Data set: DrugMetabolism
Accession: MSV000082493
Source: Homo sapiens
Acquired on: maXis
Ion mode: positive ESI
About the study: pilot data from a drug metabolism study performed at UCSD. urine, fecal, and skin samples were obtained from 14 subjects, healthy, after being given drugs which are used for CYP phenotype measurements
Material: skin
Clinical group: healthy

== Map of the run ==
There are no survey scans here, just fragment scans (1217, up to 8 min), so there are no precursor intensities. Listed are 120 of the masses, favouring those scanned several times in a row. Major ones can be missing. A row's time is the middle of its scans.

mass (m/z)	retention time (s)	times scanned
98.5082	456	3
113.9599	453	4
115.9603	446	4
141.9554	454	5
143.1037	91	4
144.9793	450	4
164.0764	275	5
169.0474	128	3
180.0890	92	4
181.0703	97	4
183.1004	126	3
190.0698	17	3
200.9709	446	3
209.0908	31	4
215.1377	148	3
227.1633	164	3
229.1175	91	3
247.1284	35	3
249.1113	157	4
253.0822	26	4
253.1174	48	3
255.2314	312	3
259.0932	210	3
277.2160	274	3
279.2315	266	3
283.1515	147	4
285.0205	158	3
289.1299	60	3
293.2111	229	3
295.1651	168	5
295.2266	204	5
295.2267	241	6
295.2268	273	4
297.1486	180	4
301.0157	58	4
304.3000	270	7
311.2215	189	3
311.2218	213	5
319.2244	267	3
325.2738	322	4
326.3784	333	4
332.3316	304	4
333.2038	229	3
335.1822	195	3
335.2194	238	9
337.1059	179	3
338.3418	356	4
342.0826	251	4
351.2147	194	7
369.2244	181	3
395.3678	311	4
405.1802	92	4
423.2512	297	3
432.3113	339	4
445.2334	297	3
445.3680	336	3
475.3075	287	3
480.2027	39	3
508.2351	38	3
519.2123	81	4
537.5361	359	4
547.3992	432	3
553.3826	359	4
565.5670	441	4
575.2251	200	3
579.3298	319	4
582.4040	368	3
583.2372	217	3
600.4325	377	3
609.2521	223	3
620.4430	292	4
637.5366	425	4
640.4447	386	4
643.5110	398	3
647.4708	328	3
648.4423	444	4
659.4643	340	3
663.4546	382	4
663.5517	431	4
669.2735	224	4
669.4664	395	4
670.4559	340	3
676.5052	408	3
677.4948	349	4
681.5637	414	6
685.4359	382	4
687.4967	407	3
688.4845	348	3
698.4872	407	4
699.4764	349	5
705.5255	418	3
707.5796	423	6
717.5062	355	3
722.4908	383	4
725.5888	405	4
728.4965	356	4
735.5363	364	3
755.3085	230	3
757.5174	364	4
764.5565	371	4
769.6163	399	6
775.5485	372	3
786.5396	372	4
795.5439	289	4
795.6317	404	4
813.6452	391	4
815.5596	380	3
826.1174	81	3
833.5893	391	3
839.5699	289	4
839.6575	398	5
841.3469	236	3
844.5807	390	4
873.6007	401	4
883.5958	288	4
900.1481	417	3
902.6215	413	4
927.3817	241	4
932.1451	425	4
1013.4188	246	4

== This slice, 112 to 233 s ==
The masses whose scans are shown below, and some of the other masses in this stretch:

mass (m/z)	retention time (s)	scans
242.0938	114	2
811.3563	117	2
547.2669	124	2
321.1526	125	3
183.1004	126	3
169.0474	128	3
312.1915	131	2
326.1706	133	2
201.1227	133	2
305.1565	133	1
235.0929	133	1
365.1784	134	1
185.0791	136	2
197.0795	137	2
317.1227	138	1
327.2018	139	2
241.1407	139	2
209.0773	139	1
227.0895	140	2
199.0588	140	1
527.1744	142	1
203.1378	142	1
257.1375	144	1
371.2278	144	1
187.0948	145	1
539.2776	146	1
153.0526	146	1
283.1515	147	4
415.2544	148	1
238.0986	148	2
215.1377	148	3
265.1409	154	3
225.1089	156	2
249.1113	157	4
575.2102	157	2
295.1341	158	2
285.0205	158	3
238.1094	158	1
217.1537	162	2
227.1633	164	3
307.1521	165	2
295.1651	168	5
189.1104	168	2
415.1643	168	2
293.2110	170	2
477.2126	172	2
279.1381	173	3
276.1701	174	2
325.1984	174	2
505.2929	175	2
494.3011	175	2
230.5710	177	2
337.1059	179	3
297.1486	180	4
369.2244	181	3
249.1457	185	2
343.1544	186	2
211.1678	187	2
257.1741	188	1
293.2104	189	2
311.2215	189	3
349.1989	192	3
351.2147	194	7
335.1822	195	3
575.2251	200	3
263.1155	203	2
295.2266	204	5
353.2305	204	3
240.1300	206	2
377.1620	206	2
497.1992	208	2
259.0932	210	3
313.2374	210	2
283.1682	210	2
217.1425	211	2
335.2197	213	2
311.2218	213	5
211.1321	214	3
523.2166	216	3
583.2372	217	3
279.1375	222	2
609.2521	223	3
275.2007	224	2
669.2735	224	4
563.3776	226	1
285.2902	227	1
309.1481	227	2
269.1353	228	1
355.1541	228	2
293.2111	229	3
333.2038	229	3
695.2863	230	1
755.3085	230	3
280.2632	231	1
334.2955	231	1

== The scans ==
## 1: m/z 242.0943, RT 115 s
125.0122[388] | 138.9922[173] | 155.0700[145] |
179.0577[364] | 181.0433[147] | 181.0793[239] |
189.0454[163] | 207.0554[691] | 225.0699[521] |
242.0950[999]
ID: Best ion formula, uncertain: C12H17ClNO2+.

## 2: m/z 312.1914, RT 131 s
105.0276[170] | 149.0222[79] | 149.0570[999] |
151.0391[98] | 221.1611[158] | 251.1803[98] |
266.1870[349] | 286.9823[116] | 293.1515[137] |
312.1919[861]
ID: Best ion formula, uncertain: C15H26N3O4+. The call may need more than this one scan. Confidence 0.65.
Annotated peaks: 312.1919: C15H26N3O4+ (precursor); 266.1870: C14H24N3O2+; 151.0391: C8H7O3+; 149.0222: C8H5O3+; 105.0276: C2H5N2O3+

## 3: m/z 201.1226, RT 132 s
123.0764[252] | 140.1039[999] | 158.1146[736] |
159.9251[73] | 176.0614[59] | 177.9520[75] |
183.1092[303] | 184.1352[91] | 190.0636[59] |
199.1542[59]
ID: Ion formula C9H17N2O3+; adduct and structure open. This scan alone may not settle the call. Some main peaks are unassigned, so the spectrum may be mixed.

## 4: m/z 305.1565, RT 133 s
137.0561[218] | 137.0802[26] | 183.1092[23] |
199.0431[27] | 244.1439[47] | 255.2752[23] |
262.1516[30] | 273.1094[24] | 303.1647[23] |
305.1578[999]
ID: Tentatively Hexaethylene glycol, OCCOCCOCCOCCOCCOCCO (C12H26O7, [M+Na]+). This ion alone may not settle the call. Confidence 0.54.
Annotated peaks: 305.1578: C12H26NaO7+ (precursor); 137.0802: C5H13O4+

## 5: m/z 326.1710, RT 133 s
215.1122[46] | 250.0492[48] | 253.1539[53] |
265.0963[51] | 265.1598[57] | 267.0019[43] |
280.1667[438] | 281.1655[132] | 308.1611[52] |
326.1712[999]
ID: C15H24N3O5+; most likely C15H23N3O5 as [M+H]+. No structure assigned. This scan alone may not settle the call. Confidence 0.76.
Annotated peaks: 326.1712: C15H24N3O5+ (precursor); 308.1611: C15H22N3O4+; 280.1667: C14H22N3O3+; 253.1539: C13H21N2O3+
Structure candidates for C15H23N3O5 [M+H]+, most likely first: O=C(O)CCCCCCCC(=O)NC(Cc1cnc[nH]1)C(=O)O (in silico) (0.14); none of these (0.86)

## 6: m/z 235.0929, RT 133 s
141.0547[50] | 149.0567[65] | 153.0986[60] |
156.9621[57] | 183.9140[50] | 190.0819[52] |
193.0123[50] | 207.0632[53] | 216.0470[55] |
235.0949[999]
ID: Best ion formula, uncertain: C11H16NaO4+. This ion alone may not settle the call.

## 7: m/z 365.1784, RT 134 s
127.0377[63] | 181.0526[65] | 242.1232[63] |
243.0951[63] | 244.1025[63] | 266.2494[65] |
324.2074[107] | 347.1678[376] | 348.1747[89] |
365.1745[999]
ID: Precursor loses H2O to 347.1678.

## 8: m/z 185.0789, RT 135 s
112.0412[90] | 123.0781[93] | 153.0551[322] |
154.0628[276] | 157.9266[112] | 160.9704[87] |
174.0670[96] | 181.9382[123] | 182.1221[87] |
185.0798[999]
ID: Not annotated.

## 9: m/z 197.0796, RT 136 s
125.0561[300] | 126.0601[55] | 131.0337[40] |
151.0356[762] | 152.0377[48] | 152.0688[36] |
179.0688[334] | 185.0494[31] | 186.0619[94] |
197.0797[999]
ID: Ion formula C10H13O4+; adduct and structure open. This scan alone may not settle the call.

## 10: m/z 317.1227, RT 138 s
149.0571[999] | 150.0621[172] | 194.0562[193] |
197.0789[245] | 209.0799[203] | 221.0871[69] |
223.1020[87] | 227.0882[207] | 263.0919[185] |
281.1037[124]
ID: Ion formula C14H21O8+; adduct and structure open. This scan alone may not settle the call.

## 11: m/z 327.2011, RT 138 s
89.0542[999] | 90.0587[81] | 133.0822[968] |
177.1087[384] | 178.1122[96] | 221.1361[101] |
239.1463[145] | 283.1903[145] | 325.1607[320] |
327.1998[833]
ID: Best ion formula, uncertain: C14H31O8+. This scan alone may not settle the call. Some main peaks are unassigned, so the spectrum may be mixed.

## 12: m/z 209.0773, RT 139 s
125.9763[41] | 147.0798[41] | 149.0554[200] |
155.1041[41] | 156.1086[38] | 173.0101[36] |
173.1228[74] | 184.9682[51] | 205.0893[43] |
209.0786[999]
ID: Best ion formula, uncertain: C9H14NaO4+. This scan alone may not settle the call.

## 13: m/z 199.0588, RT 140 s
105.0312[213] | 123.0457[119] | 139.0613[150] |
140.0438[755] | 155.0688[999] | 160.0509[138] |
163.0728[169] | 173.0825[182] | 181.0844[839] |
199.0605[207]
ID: Tentatively Syringic acid, COc1cc(C(=O)O)cc(OC)c1O or a related isomer (C9H10O5, [M+H]+). Some main peaks are unassigned, so the spectrum may be mixed.

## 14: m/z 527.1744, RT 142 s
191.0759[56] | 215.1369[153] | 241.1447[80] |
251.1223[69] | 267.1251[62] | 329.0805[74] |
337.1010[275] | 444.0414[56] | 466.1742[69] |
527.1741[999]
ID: Ion formula C22H32NaO13+; adduct and structure open. This ion alone may not settle the call.

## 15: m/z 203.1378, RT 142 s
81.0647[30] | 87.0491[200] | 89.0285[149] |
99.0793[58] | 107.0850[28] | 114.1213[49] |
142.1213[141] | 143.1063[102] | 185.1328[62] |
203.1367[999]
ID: Best ion formula, uncertain: C9H19N2O3+. This scan alone may not settle the call.

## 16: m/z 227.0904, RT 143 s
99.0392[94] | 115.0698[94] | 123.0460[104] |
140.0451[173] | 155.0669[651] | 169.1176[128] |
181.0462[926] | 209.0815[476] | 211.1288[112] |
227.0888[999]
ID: C11H15O5+; most likely C11H14O5 as [M+H]+. No structure assigned. Some main peaks are unassigned, so the spectrum may be mixed.

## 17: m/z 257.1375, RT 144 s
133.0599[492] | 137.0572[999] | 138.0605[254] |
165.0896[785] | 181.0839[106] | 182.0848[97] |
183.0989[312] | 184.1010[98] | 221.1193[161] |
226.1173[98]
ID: Best ion formula, uncertain: C13H21O5+. This scan alone may not settle the call. Some main peaks are unassigned, so the spectrum may be mixed.

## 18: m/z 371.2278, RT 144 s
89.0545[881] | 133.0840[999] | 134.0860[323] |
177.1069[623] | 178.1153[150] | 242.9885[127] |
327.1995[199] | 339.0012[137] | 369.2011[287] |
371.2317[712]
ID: No annotation.

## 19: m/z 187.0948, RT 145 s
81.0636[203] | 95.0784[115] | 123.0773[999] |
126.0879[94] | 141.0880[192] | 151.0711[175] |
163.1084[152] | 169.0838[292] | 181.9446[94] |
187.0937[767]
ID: Ion formula C9H15O4+; adduct and structure open. This scan alone may not settle the call. Some main peaks are unassigned, so the spectrum may be mixed.

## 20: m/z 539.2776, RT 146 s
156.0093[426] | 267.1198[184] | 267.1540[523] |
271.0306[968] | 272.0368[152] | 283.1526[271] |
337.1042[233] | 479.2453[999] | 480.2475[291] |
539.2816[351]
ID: Ranked ion formulas (unconfirmed): C27H43N2O7S+, score 0.13.

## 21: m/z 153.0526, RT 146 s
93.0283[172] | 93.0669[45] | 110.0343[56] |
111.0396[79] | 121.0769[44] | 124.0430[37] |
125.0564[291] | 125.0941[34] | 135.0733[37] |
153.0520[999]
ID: Best ion formula, uncertain: C6H10NaO3+. Confidence 0.52.
Annotated peaks: 153.0520: C6H10NaO3+ (precursor); 125.0564: C5H10NaO2+; 111.0396: C4H8NaO2+

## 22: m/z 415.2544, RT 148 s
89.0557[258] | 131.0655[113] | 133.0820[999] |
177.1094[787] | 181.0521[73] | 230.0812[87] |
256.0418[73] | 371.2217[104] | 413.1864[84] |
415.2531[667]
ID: Ion formula C18H39O10+; adduct and structure open. Some main peaks are unassigned, so the spectrum may be mixed.

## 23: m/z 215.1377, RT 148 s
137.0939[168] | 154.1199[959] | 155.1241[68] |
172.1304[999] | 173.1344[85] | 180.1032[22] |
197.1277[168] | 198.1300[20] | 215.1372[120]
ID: Ion formula C10H19N2O3+; adduct and structure open. This scan alone may not settle the call. Some main peaks are unassigned, so the spectrum may be mixed.

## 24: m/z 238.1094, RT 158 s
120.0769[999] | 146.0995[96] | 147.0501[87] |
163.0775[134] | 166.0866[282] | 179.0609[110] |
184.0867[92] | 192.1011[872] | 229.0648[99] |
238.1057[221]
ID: C12H16NO4+; most likely C12H15NO4 as [M+H]+. No structure assigned. Confidence 0.85.
Annotated peaks: 238.1057: C12H16NO4+ (precursor); 192.1011: C11H14NO2+; 166.0866: C9H12NO2+
Structure candidates for C12H15NO4 [M+H]+, most likely first: N-lactoyl-phenylalanine, CC(O)C(=O)NC(Cc1ccccc1)C(=O)O (0.22); none of these (0.78)

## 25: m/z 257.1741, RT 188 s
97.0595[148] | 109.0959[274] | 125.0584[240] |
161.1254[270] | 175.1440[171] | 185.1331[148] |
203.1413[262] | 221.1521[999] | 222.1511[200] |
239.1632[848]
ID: Best ion formula, uncertain: C14H25O4+. Confidence 0.83.
Annotated peaks: 239.1632: C14H23O3+; 221.1521: C14H21O2+; 203.1413: C14H19O+; 185.1331: C14H17+; 125.0584: C7H9O2+

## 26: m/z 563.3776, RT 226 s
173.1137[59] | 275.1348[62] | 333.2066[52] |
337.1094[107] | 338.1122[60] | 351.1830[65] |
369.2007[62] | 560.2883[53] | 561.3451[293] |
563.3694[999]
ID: Best ion formula, uncertain: C27H56NaO10+. This ion alone may not settle the call.

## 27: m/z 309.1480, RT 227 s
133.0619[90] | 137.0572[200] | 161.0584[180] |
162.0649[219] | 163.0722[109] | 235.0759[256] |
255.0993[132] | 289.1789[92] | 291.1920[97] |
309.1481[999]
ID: Best ion formula, uncertain: C20H21O3+.

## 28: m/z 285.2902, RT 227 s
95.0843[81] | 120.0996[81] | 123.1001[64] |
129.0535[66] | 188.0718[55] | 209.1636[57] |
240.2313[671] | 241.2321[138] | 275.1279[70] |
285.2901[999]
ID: Best ion formula, uncertain: C17H37N2O+. Confidence 0.57.
Annotated peaks: 285.2901: C17H37N2O+ (precursor); 240.2313: C15H30NO+; 95.0843: C7H11+
Structure candidates for C17H36N2O [M+H]+, most likely first: N-[3-(Dimethylamino)propyl]dodecanamide, CCCCCCCCCCCC(=O)NCCCN(C)C (0.06); N-[2-(dimethylamino)ethyl]tridecanamide, CCCCCCCCCCCCC(=O)NCCN(C)C (0.06); none of these (0.88)

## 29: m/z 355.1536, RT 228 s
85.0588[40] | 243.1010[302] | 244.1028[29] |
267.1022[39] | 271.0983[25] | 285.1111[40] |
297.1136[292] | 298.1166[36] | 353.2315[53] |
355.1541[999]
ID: C21H23O5+; most likely C21H22O5 as [M+H]+. No structure assigned. Confidence 0.81.
Annotated peaks: 355.1541: C21H23O5+ (precursor); 297.1136: C18H17O4+; 285.1111: C17H17O4+; 267.1022: C17H15O3+; 243.1010: C15H15O3+

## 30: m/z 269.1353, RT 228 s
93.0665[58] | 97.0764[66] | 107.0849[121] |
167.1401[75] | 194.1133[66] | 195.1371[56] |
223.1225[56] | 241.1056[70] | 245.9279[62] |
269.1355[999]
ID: Best ion formula, uncertain: C14H21O5+. This scan alone may not settle the call.

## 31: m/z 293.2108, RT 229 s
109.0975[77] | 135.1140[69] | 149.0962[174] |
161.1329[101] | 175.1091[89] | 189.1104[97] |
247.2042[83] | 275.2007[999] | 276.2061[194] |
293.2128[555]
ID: C18H29O3+; most likely C18H28O3 as [M+H]+. No structure assigned. Confidence 0.72.
Annotated peaks: 293.2128: C18H29O3+ (precursor); 275.2007: C18H27O2+; 247.2042: C17H27O+; 175.1091: C12H15O+; 161.1329: C12H17+; 149.0962: C10H13O+

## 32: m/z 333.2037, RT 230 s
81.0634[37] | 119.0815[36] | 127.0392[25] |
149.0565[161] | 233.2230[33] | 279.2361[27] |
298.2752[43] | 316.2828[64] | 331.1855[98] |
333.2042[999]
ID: Best ion formula, uncertain: C20H29O4+. This scan alone may not settle the call.

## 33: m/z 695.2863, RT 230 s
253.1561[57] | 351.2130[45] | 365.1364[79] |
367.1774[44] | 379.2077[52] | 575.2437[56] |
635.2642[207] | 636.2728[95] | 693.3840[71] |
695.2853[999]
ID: Best ion formula, uncertain: C32H48NaO15+. This scan alone may not settle the call. Confidence 0.81.
Annotated peaks: 695.2853: C32H48NaO15+ (precursor); 635.2642: C30H44NaO13+; 367.1774: C19H27O7+

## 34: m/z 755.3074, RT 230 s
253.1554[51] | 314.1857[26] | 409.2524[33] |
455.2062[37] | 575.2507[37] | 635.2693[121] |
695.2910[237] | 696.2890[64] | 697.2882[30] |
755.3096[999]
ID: Best ion formula, uncertain: C34H52NaO17+. This scan alone may not settle the call. Confidence 0.76.

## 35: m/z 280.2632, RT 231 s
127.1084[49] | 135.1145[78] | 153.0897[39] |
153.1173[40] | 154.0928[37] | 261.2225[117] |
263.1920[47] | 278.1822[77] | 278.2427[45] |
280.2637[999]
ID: Best ion formula, uncertain: C18H34NO+. This scan alone may not settle the call.

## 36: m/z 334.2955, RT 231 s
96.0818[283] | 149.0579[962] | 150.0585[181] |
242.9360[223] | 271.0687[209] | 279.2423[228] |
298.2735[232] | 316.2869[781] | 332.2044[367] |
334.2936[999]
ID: Best ion formula, uncertain: C18H40NO4+. This scan alone may not settle the call.

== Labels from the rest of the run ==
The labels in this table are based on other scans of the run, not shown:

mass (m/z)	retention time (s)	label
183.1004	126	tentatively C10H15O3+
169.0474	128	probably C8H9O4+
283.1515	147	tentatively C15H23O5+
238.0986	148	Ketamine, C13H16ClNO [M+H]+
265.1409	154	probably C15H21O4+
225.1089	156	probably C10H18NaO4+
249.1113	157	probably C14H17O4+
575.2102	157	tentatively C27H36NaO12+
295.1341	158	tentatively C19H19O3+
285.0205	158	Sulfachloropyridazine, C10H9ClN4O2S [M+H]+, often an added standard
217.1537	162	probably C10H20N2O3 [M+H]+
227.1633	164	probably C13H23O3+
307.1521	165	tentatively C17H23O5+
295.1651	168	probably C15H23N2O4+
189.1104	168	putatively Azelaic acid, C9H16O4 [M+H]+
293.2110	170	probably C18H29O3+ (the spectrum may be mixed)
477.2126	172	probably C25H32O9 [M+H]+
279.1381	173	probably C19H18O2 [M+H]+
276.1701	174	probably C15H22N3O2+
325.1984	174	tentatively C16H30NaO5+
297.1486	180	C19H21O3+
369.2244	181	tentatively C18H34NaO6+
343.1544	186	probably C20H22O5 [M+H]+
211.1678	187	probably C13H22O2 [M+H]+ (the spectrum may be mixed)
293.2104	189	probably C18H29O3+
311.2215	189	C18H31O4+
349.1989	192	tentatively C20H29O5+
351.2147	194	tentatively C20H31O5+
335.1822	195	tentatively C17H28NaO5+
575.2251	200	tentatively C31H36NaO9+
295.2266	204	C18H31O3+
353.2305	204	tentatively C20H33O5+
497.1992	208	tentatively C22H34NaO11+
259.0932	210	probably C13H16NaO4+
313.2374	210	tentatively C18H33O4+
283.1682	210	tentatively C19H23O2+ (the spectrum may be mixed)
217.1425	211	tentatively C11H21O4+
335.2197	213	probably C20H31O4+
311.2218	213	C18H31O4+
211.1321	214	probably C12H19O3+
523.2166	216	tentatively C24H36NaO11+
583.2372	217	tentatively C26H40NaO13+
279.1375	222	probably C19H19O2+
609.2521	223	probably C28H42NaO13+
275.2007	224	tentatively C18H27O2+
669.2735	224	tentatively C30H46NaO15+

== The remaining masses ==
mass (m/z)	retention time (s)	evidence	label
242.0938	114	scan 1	tentatively C12H17ClNO2+
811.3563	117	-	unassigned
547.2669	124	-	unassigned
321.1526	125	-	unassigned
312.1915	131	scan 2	tentatively C15H26N3O4+
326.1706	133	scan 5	probably C15H23N3O5 [M+H]+
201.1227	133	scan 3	probably C9H17N2O3+ (the spectrum may be mixed)
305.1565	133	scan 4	tentatively Hexaethylene glycol, C12H26O7 [M+Na]+, usually a lab contaminant
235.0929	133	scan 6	tentatively C11H16NaO4+
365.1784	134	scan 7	unassigned
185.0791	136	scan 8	unassigned
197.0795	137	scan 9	probably C10H13O4+
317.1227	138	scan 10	probably C14H21O8+
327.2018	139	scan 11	tentatively C14H31O8+ (the spectrum may be mixed), in a PEG-type series, so probably a contaminant
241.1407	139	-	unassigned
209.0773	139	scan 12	tentatively C9H14NaO4+
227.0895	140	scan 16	probably C11H14O5 [M+H]+ (the spectrum may be mixed)
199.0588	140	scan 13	tentatively Syringic acid or an isomer, C9H10O5 [M+H]+ (the spectrum may be mixed)
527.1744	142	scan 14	probably C22H32NaO13+
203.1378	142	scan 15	tentatively C9H19N2O3+
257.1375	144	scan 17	tentatively C13H21O5+ (the spectrum may be mixed)
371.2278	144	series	probably an ethoxylated polymer, one of a series with steps of C2H4O
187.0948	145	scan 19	probably C9H15O4+ (the spectrum may be mixed)
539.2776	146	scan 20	unassigned
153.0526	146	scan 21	tentatively C6H10NaO3+
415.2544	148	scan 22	probably C18H39O10+ (the spectrum may be mixed), in a PEG-type series, so probably a contaminant
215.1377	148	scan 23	probably C10H19N2O3+ (the spectrum may be mixed)
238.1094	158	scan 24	probably C12H15NO4 [M+H]+
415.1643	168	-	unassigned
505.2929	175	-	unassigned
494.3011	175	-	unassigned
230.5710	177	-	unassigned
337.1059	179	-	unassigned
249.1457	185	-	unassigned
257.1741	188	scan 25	tentatively C14H25O4+
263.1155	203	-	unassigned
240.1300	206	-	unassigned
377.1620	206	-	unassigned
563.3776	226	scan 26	tentatively C27H56NaO10+
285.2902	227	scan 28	tentatively C17H37N2O+
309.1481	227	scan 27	tentatively C20H21O3+
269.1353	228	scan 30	tentatively C14H21O5+
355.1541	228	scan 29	probably C21H22O5 [M+H]+
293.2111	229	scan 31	probably C18H28O3 [M+H]+
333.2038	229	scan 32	tentatively C20H29O4+
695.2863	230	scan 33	tentatively C32H48NaO15+
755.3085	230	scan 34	tentatively C34H52NaO17+
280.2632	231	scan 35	tentatively C18H34NO+
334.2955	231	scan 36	tentatively C18H40NO4+